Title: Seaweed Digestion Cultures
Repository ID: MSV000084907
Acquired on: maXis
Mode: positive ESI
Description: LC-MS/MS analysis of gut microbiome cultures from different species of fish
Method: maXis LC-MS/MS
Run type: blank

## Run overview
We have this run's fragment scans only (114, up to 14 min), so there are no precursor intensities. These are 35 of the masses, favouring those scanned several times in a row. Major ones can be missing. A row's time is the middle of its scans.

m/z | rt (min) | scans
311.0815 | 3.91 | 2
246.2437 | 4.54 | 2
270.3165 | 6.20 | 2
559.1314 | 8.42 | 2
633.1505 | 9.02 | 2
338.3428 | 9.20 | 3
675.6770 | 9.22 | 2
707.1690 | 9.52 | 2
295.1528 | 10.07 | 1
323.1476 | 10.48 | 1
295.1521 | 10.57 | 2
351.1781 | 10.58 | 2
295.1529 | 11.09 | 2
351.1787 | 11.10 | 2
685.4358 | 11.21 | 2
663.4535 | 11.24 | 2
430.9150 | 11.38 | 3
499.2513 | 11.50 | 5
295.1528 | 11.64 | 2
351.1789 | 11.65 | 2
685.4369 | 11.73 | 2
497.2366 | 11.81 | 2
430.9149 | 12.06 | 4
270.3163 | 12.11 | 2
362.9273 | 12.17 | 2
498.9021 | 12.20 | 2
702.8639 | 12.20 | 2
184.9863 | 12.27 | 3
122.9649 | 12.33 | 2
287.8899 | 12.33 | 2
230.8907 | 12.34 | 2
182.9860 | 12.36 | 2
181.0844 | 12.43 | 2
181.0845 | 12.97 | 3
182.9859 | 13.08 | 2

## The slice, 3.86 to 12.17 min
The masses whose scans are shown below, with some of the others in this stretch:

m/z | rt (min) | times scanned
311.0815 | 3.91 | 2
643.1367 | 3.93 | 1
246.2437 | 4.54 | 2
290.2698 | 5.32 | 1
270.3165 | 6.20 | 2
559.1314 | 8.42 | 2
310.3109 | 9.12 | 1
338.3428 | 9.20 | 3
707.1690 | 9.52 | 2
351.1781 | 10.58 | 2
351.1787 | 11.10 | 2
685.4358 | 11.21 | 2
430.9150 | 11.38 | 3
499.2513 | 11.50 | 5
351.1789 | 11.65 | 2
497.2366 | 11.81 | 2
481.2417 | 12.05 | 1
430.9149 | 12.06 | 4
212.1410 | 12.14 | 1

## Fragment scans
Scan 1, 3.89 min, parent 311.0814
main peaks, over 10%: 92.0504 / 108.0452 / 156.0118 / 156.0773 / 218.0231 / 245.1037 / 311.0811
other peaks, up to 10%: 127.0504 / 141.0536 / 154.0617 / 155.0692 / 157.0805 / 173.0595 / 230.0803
Likely Sulfadimethoxine, COc1cc(NS(=O)(=O)c2ccc(N)cc2)nc(OC)n1 (C12H14N4O4S, [M+H]+). Class: Benzene and substituted derivatives.
Chance of each structure for C12H14N4O4S [M+H]+:
Sulfadimethoxine, COc1cc(NS(=O)(=O)c2ccc(N)cc2)nc(OC)n1 0.79
sulphamoprine, COc1cc(OC)nc(NS(=O)(=O)c2ccc(N)cc2)n1 0.09
Sulfadoxine, COc1ncnc(NS(=O)(=O)c2ccc(N)cc2)c1OC 0.05
none of these 0.07

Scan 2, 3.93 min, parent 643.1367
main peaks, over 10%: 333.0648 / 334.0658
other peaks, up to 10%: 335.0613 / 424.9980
Elutes with scan 1, and the two masses fit one molecule, C12H14N4O4S, as [M+H]+ there and [2M+Na]+ here. That would make the ion C24H28N8NaO8S2+.

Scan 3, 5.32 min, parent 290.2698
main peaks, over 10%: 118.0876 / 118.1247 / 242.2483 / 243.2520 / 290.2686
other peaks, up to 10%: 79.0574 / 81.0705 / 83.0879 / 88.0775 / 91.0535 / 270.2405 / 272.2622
Tentative composition C16H36NO3+. This ion alone may not settle the call.

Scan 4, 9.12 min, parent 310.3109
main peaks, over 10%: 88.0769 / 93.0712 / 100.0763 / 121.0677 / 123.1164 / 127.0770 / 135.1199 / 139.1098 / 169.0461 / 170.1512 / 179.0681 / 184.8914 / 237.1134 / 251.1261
Tentative composition C20H40NO+. Much of the strong signal is not assigned to this ion.

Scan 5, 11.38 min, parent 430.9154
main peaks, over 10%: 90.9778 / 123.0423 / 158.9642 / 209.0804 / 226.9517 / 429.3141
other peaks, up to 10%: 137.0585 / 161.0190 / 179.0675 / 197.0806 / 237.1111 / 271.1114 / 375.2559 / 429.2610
Likely salt cluster ion. A better scan would help confirm this.

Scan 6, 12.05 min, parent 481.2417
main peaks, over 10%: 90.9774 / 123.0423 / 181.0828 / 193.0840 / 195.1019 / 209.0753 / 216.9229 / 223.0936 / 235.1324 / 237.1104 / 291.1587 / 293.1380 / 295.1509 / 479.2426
Likely formula C23H38O9 ([M+Na]+, ion C23H38NaO9+).

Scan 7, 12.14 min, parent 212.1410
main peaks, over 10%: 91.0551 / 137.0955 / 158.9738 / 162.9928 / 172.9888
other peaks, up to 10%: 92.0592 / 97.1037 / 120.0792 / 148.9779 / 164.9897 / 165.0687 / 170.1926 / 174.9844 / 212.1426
Low-mass fragments fit 91.0551 C7H7+. Commonly read as 91.0551 (benzyl or tropylium), though other structures fit. Ranked ion formulas (unconfirmed): C8H23NO3P+ 0.08. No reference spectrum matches.

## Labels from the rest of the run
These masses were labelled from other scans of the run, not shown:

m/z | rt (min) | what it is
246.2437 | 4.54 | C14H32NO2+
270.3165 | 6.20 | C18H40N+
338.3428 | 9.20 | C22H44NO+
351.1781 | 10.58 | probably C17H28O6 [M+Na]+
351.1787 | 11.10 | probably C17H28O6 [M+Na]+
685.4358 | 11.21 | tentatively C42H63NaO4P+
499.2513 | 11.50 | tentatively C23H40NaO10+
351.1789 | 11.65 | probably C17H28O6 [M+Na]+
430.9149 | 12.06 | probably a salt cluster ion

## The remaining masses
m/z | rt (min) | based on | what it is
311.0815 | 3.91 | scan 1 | likely Sulfadimethoxine, C12H14N4O4S [M+H]+, often an added standard
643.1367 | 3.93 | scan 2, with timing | probably [2M+Na]+ of the molecule that gives 311.0815 (likely Sulfadimethoxine), often an added standard
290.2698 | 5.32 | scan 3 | tentatively C16H36NO3+
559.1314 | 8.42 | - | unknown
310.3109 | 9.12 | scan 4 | tentatively C20H40NO+ (the spectrum may be mixed)
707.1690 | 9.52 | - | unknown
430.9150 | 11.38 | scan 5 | probably a salt cluster ion
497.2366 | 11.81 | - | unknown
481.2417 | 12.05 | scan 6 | probably C23H38O9 [M+Na]+
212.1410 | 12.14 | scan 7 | unknown

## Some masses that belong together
- At 3.91 min, 2 masses probably come from one molecule, likely Sulfadimethoxine (C12H14N4O4S), often an added standard: 311.0815 [M+H]+ and 643.1367 [2M+Na]+.